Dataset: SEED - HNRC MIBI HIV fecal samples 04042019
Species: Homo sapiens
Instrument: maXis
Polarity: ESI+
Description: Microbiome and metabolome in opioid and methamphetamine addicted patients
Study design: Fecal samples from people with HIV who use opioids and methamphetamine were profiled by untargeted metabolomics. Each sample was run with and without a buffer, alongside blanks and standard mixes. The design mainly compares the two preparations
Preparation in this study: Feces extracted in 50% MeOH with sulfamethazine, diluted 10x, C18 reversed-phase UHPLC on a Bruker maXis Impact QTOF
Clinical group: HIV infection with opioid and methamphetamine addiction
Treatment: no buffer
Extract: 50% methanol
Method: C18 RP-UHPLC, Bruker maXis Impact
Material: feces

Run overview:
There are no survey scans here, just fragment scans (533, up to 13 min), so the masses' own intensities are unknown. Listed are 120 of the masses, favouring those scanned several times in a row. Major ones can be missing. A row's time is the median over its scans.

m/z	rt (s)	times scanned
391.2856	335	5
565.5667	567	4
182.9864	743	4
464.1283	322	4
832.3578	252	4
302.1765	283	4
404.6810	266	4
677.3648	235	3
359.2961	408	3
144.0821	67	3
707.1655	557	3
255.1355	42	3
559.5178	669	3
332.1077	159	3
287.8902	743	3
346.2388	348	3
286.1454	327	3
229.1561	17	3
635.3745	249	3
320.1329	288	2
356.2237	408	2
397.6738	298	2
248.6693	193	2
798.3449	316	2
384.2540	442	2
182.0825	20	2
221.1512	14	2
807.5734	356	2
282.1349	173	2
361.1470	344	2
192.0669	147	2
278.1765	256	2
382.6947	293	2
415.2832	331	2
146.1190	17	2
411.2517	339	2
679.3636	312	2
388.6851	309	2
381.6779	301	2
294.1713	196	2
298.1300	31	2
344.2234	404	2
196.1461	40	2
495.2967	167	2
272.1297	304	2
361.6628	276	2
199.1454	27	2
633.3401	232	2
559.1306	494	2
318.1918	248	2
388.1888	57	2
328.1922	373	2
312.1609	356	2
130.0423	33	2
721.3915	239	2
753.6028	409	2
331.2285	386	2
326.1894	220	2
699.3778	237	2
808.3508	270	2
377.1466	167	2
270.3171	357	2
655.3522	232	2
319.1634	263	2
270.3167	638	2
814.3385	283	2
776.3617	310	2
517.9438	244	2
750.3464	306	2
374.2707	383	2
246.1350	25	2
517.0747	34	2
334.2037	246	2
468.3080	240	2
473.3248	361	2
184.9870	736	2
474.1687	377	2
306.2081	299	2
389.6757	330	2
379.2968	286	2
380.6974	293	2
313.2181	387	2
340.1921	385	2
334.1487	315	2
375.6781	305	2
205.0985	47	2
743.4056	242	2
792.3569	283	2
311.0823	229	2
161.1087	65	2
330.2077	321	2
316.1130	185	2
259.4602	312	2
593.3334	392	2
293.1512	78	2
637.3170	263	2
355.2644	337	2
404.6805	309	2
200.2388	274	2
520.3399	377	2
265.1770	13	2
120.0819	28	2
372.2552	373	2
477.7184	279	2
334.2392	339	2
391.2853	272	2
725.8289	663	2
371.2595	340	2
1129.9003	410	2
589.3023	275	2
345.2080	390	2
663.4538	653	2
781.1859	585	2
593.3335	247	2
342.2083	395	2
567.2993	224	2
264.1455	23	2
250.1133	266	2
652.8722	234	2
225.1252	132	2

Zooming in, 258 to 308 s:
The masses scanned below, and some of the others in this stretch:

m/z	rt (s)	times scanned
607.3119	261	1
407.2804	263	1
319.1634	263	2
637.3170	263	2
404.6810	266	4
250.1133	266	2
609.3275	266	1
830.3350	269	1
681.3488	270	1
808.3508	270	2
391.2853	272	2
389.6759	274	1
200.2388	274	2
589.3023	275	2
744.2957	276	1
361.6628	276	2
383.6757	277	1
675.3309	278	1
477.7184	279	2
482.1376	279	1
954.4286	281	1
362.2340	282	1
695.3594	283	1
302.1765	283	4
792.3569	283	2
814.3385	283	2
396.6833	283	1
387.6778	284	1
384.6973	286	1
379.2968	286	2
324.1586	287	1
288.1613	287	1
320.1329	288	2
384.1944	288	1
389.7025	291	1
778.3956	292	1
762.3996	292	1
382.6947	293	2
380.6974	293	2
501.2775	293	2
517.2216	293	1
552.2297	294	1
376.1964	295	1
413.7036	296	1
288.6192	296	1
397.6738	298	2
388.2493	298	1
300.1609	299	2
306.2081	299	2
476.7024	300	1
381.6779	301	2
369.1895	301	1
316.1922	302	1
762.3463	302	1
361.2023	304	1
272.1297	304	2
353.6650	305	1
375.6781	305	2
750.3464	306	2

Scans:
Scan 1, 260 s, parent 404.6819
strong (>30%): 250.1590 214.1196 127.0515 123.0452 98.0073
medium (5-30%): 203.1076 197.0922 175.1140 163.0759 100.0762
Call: Formula: undetermined. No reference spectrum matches.

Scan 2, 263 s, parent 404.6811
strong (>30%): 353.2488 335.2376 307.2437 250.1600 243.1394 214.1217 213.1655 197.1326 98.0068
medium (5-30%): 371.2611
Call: Formula: undetermined. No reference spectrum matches.

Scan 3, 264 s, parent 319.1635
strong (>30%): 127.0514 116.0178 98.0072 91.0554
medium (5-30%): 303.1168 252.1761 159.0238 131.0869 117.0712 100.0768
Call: Fragments with one fitting formula: 131.0869 C10H11+, 117.0712 C9H9+, 91.0554 C7H7+. Formula: undetermined. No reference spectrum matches.

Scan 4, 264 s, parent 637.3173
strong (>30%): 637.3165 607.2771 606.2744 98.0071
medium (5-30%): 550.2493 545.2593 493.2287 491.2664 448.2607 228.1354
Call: [M+H]+ of C33H44N6O5S, probably CNC(=O)NC(CCN1CCOCC1)C(=O)NC(CCC(Cc1ccccc1)NC(=O)OCc1cncs1)Cc1ccccc1. Estimated probability 0.79.
Annotated peaks: 637.3165 precursor; 606.2744 C32H40N5O5S+ (CH5N lost); 550.2493 C29H36N5O4S+ (C4H9NO lost); 228.1354 C10H18N3O3+; 98.0071 C4H4NS+
Candidates for C33H44N6O5S [M+H]+, with the chance of each: CNC(=O)NC(CCN1CCOCC1)C(=O)NC(CCC(Cc1ccccc1)NC(=O)OCc1cncs1)Cc1ccccc1 0.79; other 0.21

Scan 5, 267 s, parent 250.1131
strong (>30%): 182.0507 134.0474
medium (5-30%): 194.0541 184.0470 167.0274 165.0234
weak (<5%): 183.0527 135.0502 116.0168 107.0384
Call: Likely formula C11H15N5S ([M+H]+, ion C11H16N5S+). Estimated probability 0.98. Likely class: Imidazopyrimidines.
Annotated peaks: 182.0507 C6H8N5S+ (C5H8 lost); 165.0234 C6H5N4S+ (C5H11N lost); 134.0474 C5H4N5+ (C6H12S lost)
Candidates for C11H15N5S [M+H]+, with the chance of each: N-(3-methylbut-2-enyl)-2-methylsulfanyl-7H-purin-6-amine, CSc1nc(NCC=C(C)C)c2[nH]cnc2n1 0.34; other 0.66

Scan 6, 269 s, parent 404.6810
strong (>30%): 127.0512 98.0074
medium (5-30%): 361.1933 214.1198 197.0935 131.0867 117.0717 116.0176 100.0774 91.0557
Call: Fragments with one fitting formula: 131.0867 C10H11+, 117.0717 C9H9+, 91.0557 C7H7+. Formula: undetermined. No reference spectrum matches.

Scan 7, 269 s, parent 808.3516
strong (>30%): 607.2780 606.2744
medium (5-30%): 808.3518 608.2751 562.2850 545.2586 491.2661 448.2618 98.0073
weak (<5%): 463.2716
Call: Likely formula C40H53N7O7S2 ([M+H]+, ion C40H54N7O7S2+). Estimated probability 0.87.
Annotated peaks: 808.3518 precursor; 98.0073 C4H4NS+
Candidates for C40H53N7O7S2 [M+H]+, with the chance of each: CN(Cc1csc(C(C)(C)OO)n1)C(=O)NC(CCN1CCOCC1)C(=O)NC(CCC(Cc1ccccc1)NC(=O)OCc1cncs1)Cc1ccccc1 (in silico) 0.08; CN(Cc1csc(C(C)(O)CO)n1)C(=O)NC(CCN1CCOCC1)C(=O)NC(CCC(Cc1ccccc1)NC(=O)OCc1cncs1)Cc1ccccc1 (in silico) 0.07; other 0.85

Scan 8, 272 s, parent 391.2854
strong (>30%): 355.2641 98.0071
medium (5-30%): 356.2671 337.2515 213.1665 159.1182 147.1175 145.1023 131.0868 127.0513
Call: Ion formula C24H39O4+; adduct and structure open. Estimated probability 0.99.
Annotated peaks: 355.2641 C24H35O2+ (2 H2O lost); 213.1665 C16H21+ (C8H18O4 lost); 159.1182 C12H15+; 147.1175 C11H15+; 145.1023 C11H13+; 131.0868 C10H11+

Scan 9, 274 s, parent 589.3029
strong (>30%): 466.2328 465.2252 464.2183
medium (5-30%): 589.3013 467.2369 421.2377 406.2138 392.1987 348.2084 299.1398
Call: Likely formula C33H40N4O6 ([M+H]+, ion C33H41N4O6+). Estimated probability 0.87.
Annotated peaks: 589.3013 precursor; 465.2252 C30H29N2O3+; 464.2183 C26H30N3O5+ (C7H11NO lost); 406.2138 C24H28N3O3+ (C9H13NO3 lost); 392.1987 C23H26N3O3+ (C10H15NO3 lost); 348.2084 C22H26N3O+
Candidates for C33H40N4O6 [M+H]+, with the chance of each: CC=C1C(=CC2=NC(=Cc3[nH]c(CC4NC(=O)C(CC)=C4C)c(C)c3CCC(=O)O)C(CCC(=O)O)=C2C)NC(=O)C1C (in silico) 0.13; other 0.87

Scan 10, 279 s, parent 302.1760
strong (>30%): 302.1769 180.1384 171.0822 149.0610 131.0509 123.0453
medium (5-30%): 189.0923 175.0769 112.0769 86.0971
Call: Likely formula C18H23NO3 ([M+H]+, ion C18H24NO3+). Estimated probability 0.83.
Annotated peaks: 302.1769 precursor; 189.0923 C12H13O2+ (C6H11NO lost); 180.1384 C11H18NO+ (C7H6O2 lost); 175.0769 C11H11O2+ (C7H13NO lost); 171.0822 C12H11O+ (C6H13NO2 lost); 149.0610 C9H9O2+ (C9H15NO lost); 131.0509 C9H7O+ (C9H17NO2 lost); 123.0453 C7H7O2+ (C11H17NO lost); 112.0769 C6H10NO+ (C12H14O2 lost); 86.0971 C5H12N+
Candidates for C18H23NO3 [M+H]+, with the chance of each: O=C(C=CC=CCCc1ccc(O)c(O)c1)N1CCCCC1 (in silico) 0.19; other 0.81

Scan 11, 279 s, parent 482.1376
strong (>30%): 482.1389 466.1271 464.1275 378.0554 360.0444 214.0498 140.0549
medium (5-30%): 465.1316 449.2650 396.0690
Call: Neutral losses: H2O to 464.1275. Ranked ion formulas (unconfirmed): C27H20N3O6+ 0.18. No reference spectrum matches.

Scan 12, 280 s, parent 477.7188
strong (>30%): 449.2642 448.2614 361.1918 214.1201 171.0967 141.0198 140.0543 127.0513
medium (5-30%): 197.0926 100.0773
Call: Formula: undetermined. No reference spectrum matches.

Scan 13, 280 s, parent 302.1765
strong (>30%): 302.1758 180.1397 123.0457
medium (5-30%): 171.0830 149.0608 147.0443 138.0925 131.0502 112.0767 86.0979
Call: Likely formula C18H23NO3 ([M+H]+, ion C18H24NO3+). Estimated probability 0.84.
Annotated peaks: 302.1758 precursor; 180.1397 C11H18NO+ (C7H6O2 lost); 171.0830 C12H11O+ (C6H13NO2 lost); 149.0608 C9H9O2+ (C9H15NO lost); 147.0443 C9H7O2+ (C9H17NO lost); 138.0925 C8H12NO+ (C10H12O2 lost); 131.0502 C9H7O+ (C9H17NO2 lost); 123.0457 C7H7O2+ (C11H17NO lost); 112.0767 C6H10NO+ (C12H14O2 lost); 86.0979 C5H12N+
Candidates for C18H23NO3 [M+H]+, with the chance of each: O=C(C=CC=CCCc1ccc(O)c(O)c1)N1CCCCC1 (in silico) 0.19; other 0.81

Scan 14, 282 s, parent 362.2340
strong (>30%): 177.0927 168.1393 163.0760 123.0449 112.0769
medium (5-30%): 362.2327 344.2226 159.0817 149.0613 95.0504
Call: Likely formula C21H31NO4 ([M+H]+, ion C21H32NO4+). Estimated probability 0.78.
Annotated peaks: 362.2327 precursor; 344.2226 C21H30NO3+ (H2O lost); 177.0927 C11H13O2+ (C10H19NO2 lost); 168.1393 C10H18NO+ (C11H14O3 lost); 163.0760 C10H11O2+ (C11H21NO2 lost); 159.0817 C11H11O+; 149.0613 C9H9O2+; 123.0449 C7H7O2+; 112.0769 C6H10NO+; 95.0504 C6H7O+

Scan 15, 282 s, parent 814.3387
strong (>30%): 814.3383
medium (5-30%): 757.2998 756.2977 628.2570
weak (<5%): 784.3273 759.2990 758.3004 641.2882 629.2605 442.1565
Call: Tentatively CN(Cc1csc(C(C)(C)O)n1)C(=O)NC(CCN1CCOCC1)C(=O)NC(CCC(Cc1ccccc1)NC(=O)OCc1cncs1)Cc1ccccc1 (C40H53N7O6S2, [M+Na]+). Estimated probability 0.70.
Candidates for C40H53N7O6S2 [M+Na]+, with the chance of each: CN(Cc1csc(C(C)(C)O)n1)C(=O)NC(CCN1CCOCC1)C(=O)NC(CCC(Cc1ccccc1)NC(=O)OCc1cncs1)Cc1ccccc1 0.70; other 0.30

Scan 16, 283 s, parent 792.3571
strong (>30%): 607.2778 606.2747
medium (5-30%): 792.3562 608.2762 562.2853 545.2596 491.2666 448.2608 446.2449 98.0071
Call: Appears at about the same time as scan 15, and the two masses fit one molecule, C40H53N7O6S2, as [M+Na]+ there and [M+H]+ here. Tentatively CN(Cc1csc(C(C)(C)O)n1)C(=O)NC(CCN1CCOCC1)C(=O)NC(CCC(Cc1ccccc1)NC(=O)OCc1cncs1)Cc1ccccc1 (C40H53N7O6S2, [M+H]+). Estimated probability 0.60. Likely class: Carboxylic acids and derivatives.
Annotated peaks: 792.3562 precursor; 98.0071 C4H4NS+
Candidates for C40H53N7O6S2 [M+H]+, with the chance of each: CN(Cc1csc(C(C)(C)O)n1)C(=O)NC(CCN1CCOCC1)C(=O)NC(CCC(Cc1ccccc1)NC(=O)OCc1cncs1)Cc1ccccc1 0.60; CC(CO)c1nc(CN(C)C(=O)NC(CCN2CCOCC2)C(=O)NC(CCC(Cc2ccccc2)NC(=O)OCc2cncs2)Cc2ccccc2)cs1 (in silico) 0.04; other 0.36

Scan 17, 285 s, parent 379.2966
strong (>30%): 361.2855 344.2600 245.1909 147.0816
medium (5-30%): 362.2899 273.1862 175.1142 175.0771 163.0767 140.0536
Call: Likely formula C22H38N2O3 ([M+H]+, ion C22H39N2O3+). Estimated probability 0.77.
Annotated peaks: 361.2855 C22H37N2O2+ (H2O lost); 344.2600 C22H34NO2+ (H2O + NH3 lost); 245.1909 C17H25O+ (C5H14N2O2 lost); 175.1142 C12H15O+; 175.0771 C11H11O2+; 163.0767 C10H11O2+; 147.0816 C10H11O+

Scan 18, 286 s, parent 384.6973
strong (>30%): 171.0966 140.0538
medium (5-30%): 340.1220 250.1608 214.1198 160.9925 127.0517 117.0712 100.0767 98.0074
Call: Fragments with one fitting formula: 117.0712 C9H9+. Formula: undetermined. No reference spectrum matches.

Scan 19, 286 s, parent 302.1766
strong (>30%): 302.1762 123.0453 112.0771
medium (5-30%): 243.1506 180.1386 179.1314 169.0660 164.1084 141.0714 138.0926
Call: Likely formula C18H23NO3 ([M+H]+, ion C18H24NO3+). Estimated probability 0.87.
Annotated peaks: 302.1762 precursor; 180.1386 C11H18NO+ (C7H6O2 lost); 169.0660 C12H9O+ (C6H15NO2 lost); 164.1084 C10H14NO+ (C8H10O2 lost); 141.0714 C11H9+ (C7H15NO3 lost); 138.0926 C8H12NO+ (C10H12O2 lost); 123.0453 C7H7O2+ (C11H17NO lost); 112.0771 C6H10NO+ (C12H14O2 lost)
Candidates for C18H23NO3 [M+H]+, with the chance of each: O=C(C=CC=CCCc1ccc(O)c(O)c1)N1CCCCC1 (in silico) 0.17; other 0.83

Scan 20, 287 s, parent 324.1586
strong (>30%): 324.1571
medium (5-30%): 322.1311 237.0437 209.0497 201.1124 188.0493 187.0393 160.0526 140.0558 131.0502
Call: Comes out with scan 10, and together they fit one molecule, C18H23NO3, as [M+H]+ there and [M+Na]+ here. So this ion is probably C18H23NNaO3+.
Annotated peaks: 324.1571 precursor; 131.0502 C9H7O+ (C9H16NNaO2 lost)

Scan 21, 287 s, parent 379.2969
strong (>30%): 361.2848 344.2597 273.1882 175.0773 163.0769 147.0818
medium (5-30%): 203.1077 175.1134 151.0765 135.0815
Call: Best ion formula, uncertain: C22H39N2O3+. Estimated probability 0.54.
Annotated peaks: 361.2848 C22H37N2O2+ (H2O lost); 344.2597 C22H34NO2+ (H2O + NH3 lost); 203.1077 C13H15O2+; 175.1134 C12H15O+; 175.0773 C11H11O2+; 163.0769 C10H11O2+; 151.0765 C9H11O2+; 147.0818 C10H11O+; 135.0815 C9H11O+

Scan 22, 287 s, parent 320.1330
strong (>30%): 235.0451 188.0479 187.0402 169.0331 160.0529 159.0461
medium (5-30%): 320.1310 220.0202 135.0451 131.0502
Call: Likely formula C17H21NO3S ([M+H]+, ion C17H22NO3S+). Estimated probability 0.93.
Annotated peaks: 320.1310 precursor; 235.0451 C12H11O3S+ (C5H11N lost); 187.0402 C11H7O3+ (C6H15NS lost); 169.0331 C8H9O2S+ (C9H13NO lost); 159.0461 C10H7O2+ (C7H15NOS lost); 135.0451 C8H7O2+ (C9H15NOS lost); 131.0502 C9H7O+ (C8H15NO2S lost)

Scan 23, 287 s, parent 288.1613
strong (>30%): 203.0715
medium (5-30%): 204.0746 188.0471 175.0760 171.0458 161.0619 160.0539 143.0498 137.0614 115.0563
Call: Ion formula C17H22NO3+; adduct and structure open. Estimated probability 1.00.
Annotated peaks: 203.0715 C12H11O3+ (C5H11N lost); 175.0760 C11H11O2+ (C6H11NO lost); 171.0458 C11H7O2+ (C6H15NO lost); 161.0619 C10H9O2+ (C7H13NO lost); 143.0498 C10H7O+ (C7H15NO2 lost); 137.0614 C8H9O2+ (C9H13NO lost); 115.0563 C9H7+ (C8H15NO3 lost)

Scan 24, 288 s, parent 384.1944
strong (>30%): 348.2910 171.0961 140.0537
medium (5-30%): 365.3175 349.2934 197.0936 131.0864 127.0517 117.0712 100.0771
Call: Fragments with one fitting formula: 117.0712 C9H9+. Formula: undetermined. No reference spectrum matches.

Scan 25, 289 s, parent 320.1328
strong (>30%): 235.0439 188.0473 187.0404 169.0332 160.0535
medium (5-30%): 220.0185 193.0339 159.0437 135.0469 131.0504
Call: Ion formula C17H22NO3S+; adduct and structure open. Estimated probability 0.97.
Annotated peaks: 235.0439 C12H11O3S+ (C5H11N lost); 193.0339 C10H9O2S+ (C7H13NO lost); 187.0404 C11H7O3+ (C6H15NS lost); 169.0332 C8H9O2S+ (C9H13NO lost); 131.0504 C9H7O+ (C8H15NO2S lost)

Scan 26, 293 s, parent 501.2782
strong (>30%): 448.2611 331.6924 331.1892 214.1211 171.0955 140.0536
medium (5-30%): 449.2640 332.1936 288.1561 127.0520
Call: Formula: undetermined. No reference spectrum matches.

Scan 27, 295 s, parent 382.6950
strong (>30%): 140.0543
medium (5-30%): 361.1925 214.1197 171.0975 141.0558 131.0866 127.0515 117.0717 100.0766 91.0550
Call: Fragments with one fitting formula: 131.0866 C10H11+, 117.0717 C9H9+, 91.0550 C7H7+. Formula: undetermined. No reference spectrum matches.

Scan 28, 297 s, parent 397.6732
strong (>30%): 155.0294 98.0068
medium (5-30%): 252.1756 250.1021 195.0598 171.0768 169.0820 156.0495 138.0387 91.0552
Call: Fragments with one fitting formula: 91.0552 C7H7+. Formula: undetermined. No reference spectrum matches.

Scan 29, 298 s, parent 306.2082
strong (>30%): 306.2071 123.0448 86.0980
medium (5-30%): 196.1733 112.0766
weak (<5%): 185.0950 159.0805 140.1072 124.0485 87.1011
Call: Likely formula C18H27NO3 ([M+H]+, ion C18H28NO3+). Estimated probability 0.99.
Annotated peaks: 306.2071 precursor; 159.0805 C11H11O+ (C7H17NO2 lost); 140.1072 C8H14NO+ (C10H14O2 lost); 123.0448 C7H7O2+ (C11H21NO lost); 112.0766 C6H10NO+ (C12H18O2 lost); 86.0980 C5H12N+
Candidates for C18H27NO3 [M+H]+, with the chance of each: O=C(CCCCCCc1ccc(O)c(O)c1)N1CCCCC1 (in silico) 0.21; other 0.79

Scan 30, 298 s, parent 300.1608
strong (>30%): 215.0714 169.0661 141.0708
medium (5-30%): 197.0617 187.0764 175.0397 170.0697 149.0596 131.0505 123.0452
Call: Ion formula C18H22NO3+; adduct and structure open. Estimated probability 1.00.
Annotated peaks: 215.0714 C13H11O3+ (C5H11N lost); 197.0617 C13H9O2+ (C5H13NO lost); 187.0764 C12H11O2+ (C6H11NO lost); 175.0397 C10H7O3+ (C8H15N lost); 169.0661 C12H9O+ (C6H13NO2 lost); 149.0596 C9H9O2+ (C9H13NO lost); 141.0708 C11H9+ (C7H13NO3 lost); 131.0505 C9H7O+ (C9H15NO2 lost); 123.0452 C7H7O2+ (C11H15NO lost)

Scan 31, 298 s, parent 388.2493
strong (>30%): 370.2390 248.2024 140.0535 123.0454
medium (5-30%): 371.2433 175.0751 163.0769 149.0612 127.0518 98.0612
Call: Neutral losses: H2O to 370.2390. Formula: undetermined. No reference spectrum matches.

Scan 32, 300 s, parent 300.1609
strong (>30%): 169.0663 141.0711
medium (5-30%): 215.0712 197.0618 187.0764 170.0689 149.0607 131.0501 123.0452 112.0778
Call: Ion formula C18H22NO3+; adduct and structure open. Estimated probability 1.00.
Annotated peaks: 215.0712 C13H11O3+ (C5H11N lost); 197.0618 C13H9O2+ (C5H13NO lost); 187.0764 C12H11O2+ (C6H11NO lost); 169.0663 C12H9O+ (C6H13NO2 lost); 149.0607 C9H9O2+ (C9H13NO lost); 141.0711 C11H9+ (C7H13NO3 lost); 131.0501 C9H7O+ (C9H15NO2 lost); 123.0452 C7H7O2+ (C11H15NO lost); 112.0778 C6H10NO+ (C12H12O2 lost)

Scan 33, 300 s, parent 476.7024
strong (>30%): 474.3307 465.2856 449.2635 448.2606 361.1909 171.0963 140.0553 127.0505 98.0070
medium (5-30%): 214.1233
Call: Formula: undetermined. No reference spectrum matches.

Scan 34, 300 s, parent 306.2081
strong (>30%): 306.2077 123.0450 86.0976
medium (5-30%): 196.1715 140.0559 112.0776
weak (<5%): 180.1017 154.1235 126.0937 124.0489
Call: Likely formula C18H27NO3 ([M+H]+, ion C18H28NO3+). Estimated probability 0.99. Likely class: Piperidines.
Annotated peaks: 306.2077 precursor; 196.1715 C12H22NO+ (C6H6O2 lost); 180.1017 C10H14NO2+ (C8H14O lost); 154.1235 C9H16NO+ (C9H12O2 lost); 126.0937 C7H12NO+ (C11H16O2 lost); 123.0450 C7H7O2+ (C11H21NO lost); 112.0776 C6H10NO+ (C12H18O2 lost); 86.0976 C5H12N+
Candidates for C18H27NO3 [M+H]+, with the chance of each: O=C(CCCCCCc1ccc(O)c(O)c1)N1CCCCC1 (in silico) 0.21; other 0.79

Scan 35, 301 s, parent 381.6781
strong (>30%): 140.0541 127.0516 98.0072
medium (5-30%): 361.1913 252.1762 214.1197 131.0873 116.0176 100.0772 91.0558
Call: Fragments with one fitting formula: 131.0873 C10H11+, 91.0558 C7H7+. Formula: undetermined. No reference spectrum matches.

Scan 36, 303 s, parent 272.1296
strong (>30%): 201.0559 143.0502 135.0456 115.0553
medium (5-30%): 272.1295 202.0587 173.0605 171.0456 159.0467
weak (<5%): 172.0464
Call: [M+H]+, C16H17NO3, O=C(C=CC=Cc1ccc2c(c1)OCO2)N1CCCC1, Piperyline [level 2].
Annotated peaks: 272.1295 precursor; 201.0559 C12H9O3+ (C4H9N lost); 173.0605 C11H9O2+ (C5H9NO lost); 171.0456 C11H7O2+ (C5H11NO lost); 159.0467 C10H7O2+ (C6H11NO lost); 143.0502 C10H7O+ (C6H11NO2 lost); 135.0456 C8H7O2+ (C8H11NO lost); 115.0553 C9H7+ (C7H11NO3 lost)

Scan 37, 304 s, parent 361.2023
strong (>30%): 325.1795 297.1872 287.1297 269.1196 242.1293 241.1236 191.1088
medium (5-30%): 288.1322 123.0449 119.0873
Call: Likely formula C21H28O5 ([M+H]+, ion C21H29O5+). Estimated probability 0.95.
Annotated peaks: 325.1795 C21H25O3+ (2 H2O lost); 297.1872 C20H25O2+ (CH2O2 + H2O lost); 287.1297 C17H19O4+ (C4H10O lost); 241.1236 C16H17O2+ (C5H12O3 lost); 191.1088 C12H15O2+ (C9H14O3 lost); 123.0449 C7H7O2+; 119.0873 C9H11+
Candidates for C21H28O5 [M+H]+, with the chance of each: CCCC(O)Cc1cc(O)c2c(c1)OC(C)(C)C1CCC(C(=O)O)=CC21 0.09; CCCCC(O)c1cc(O)c2c(c1)OC(C)(C)C1CCC(C(=O)O)=CC21 0.06; C=C(C)C1CCC(C(=O)O)=CC1c1c(O)cc(CCC(O)CC)cc1O 0.04; CCC(O)CCc1cc(O)c2c(c1)OC(C)(C)C1CCC(C(=O)O)=CC21 (in silico) 0.04; other 0.77

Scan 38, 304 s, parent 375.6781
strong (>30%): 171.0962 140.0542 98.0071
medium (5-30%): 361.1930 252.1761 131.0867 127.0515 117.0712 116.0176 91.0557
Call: Fragments with one fitting formula: 131.0867 C10H11+, 117.0712 C9H9+, 91.0557 C7H7+. Formula: undetermined. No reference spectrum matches.

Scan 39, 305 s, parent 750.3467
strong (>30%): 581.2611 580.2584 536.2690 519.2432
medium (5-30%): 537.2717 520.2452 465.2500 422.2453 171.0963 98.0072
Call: Likely formula C38H51N7O5S2 ([M+H]+, ion C38H52N7O5S2+). Estimated probability 0.98.
Annotated peaks: 171.0963 C8H15N2S+; 98.0072 C4H4NS+
Candidates for C38H51N7O5S2 [M+H]+, with the chance of each: CC(C)c1nc(CN(C)C(=O)NC(CCNCCO)C(=O)NC(CCC(Cc2ccccc2)NC(=O)OCc2cncs2)Cc2ccccc2)cs1 0.47; other 0.53

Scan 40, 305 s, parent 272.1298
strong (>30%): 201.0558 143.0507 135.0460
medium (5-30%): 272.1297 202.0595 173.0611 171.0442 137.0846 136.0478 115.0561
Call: Level 2: Piperyline | C16H17NO3 | [M+H]+ | O=C(C=CC=Cc1ccc2c(c1)OCO2)N1CCCC1.
Annotated peaks: 272.1297 precursor; 201.0558 C12H9O3+ (C4H9N lost); 173.0611 C11H9O2+ (C5H9NO lost); 171.0442 C11H7O2+ (C5H11NO lost); 143.0507 C10H7O+ (C6H11NO2 lost); 135.0460 C8H7O2+ (C8H11NO lost); 115.0561 C9H7+ (C7H11NO3 lost)

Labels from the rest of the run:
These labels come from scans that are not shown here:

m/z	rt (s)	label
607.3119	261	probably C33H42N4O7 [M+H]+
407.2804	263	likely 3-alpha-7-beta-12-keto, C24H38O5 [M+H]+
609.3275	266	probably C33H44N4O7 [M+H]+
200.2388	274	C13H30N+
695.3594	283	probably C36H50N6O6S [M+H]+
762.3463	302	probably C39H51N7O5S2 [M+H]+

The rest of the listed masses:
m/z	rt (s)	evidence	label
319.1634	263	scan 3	no label
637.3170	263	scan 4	likely CNC(=O)NC(CCN1CCOCC1)C(=O)NC(CCC(Cc1ccccc1)NC(=O)OCc1cncs1)Cc1ccccc1, C33H44N6O5S [M+H]+
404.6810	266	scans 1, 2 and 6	no label
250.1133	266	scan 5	probably C11H15N5S [M+H]+
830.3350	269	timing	probably [M+Na]+ of the molecule that gives 808.3508 (C40H53N7O7S2)
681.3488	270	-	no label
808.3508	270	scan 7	probably C40H53N7O7S2 [M+H]+
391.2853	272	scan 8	C24H39O4+
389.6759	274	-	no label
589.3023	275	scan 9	probably C33H40N4O6 [M+H]+
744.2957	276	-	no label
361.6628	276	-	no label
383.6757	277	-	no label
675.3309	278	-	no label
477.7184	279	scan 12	no label
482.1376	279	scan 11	no label
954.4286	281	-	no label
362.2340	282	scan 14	probably C21H31NO4 [M+H]+
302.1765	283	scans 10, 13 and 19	probably C18H23NO3 [M+H]+
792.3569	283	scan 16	tentatively CN(Cc1csc(C(C)(C)O)n1)C(=O)NC(CCN1CCOCC1)C(=O)NC(CCC(Cc1ccccc1)NC(=O)OCc1cncs1)Cc1ccccc1, C40H53N7O6S2 [M+H]+
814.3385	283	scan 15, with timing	probably [M+Na]+ of the molecule that gives 792.3569 (C40H53N7O6S2)
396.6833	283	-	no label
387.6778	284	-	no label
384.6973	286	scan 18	no label
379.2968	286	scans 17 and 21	probably C22H38N2O3 [M+H]+
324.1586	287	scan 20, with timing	probably [M+Na]+ of the molecule that gives 302.1765 (C18H23NO3)
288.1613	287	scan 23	C17H22NO3+
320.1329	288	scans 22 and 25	probably C17H21NO3S [M+H]+
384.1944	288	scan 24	no label
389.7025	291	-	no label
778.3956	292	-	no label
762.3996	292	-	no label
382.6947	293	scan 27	no label
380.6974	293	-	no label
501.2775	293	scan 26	no label
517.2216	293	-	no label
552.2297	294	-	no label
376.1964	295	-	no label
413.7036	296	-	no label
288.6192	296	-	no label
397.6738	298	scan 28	no label
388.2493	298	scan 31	no label
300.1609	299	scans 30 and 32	C18H22NO3+
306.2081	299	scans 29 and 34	probably C18H27NO3 [M+H]+
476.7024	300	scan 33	no label
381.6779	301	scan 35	no label
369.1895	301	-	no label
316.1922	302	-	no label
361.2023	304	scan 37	probably C21H28O5 [M+H]+
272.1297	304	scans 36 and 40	putatively Piperyline, C16H17NO3 [M+H]+
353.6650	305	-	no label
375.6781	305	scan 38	no label
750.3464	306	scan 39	probably C38H51N7O5S2 [M+H]+

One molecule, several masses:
- At 270 s, 2 masses probably come from one molecule, C40H53N7O7S2: 808.3508 [M+H]+ and 830.3350 [M+Na]+.
- At 283 s, 2 masses probably come from one molecule, C18H23NO3: 302.1765 [M+H]+ and 324.1586 [M+Na]+.
- At 283 s, 2 masses probably come from one molecule, tentatively CN(Cc1csc(C(C)(C)O)n1)C(=O)NC(CCN1CCOCC1)C(=O)NC(CCC(Cc1ccccc1)NC(=O)OCc1cncs1)Cc1ccccc1 (C40H53N7O6S2): 792.3569 [M+H]+ and 814.3385 [M+Na]+.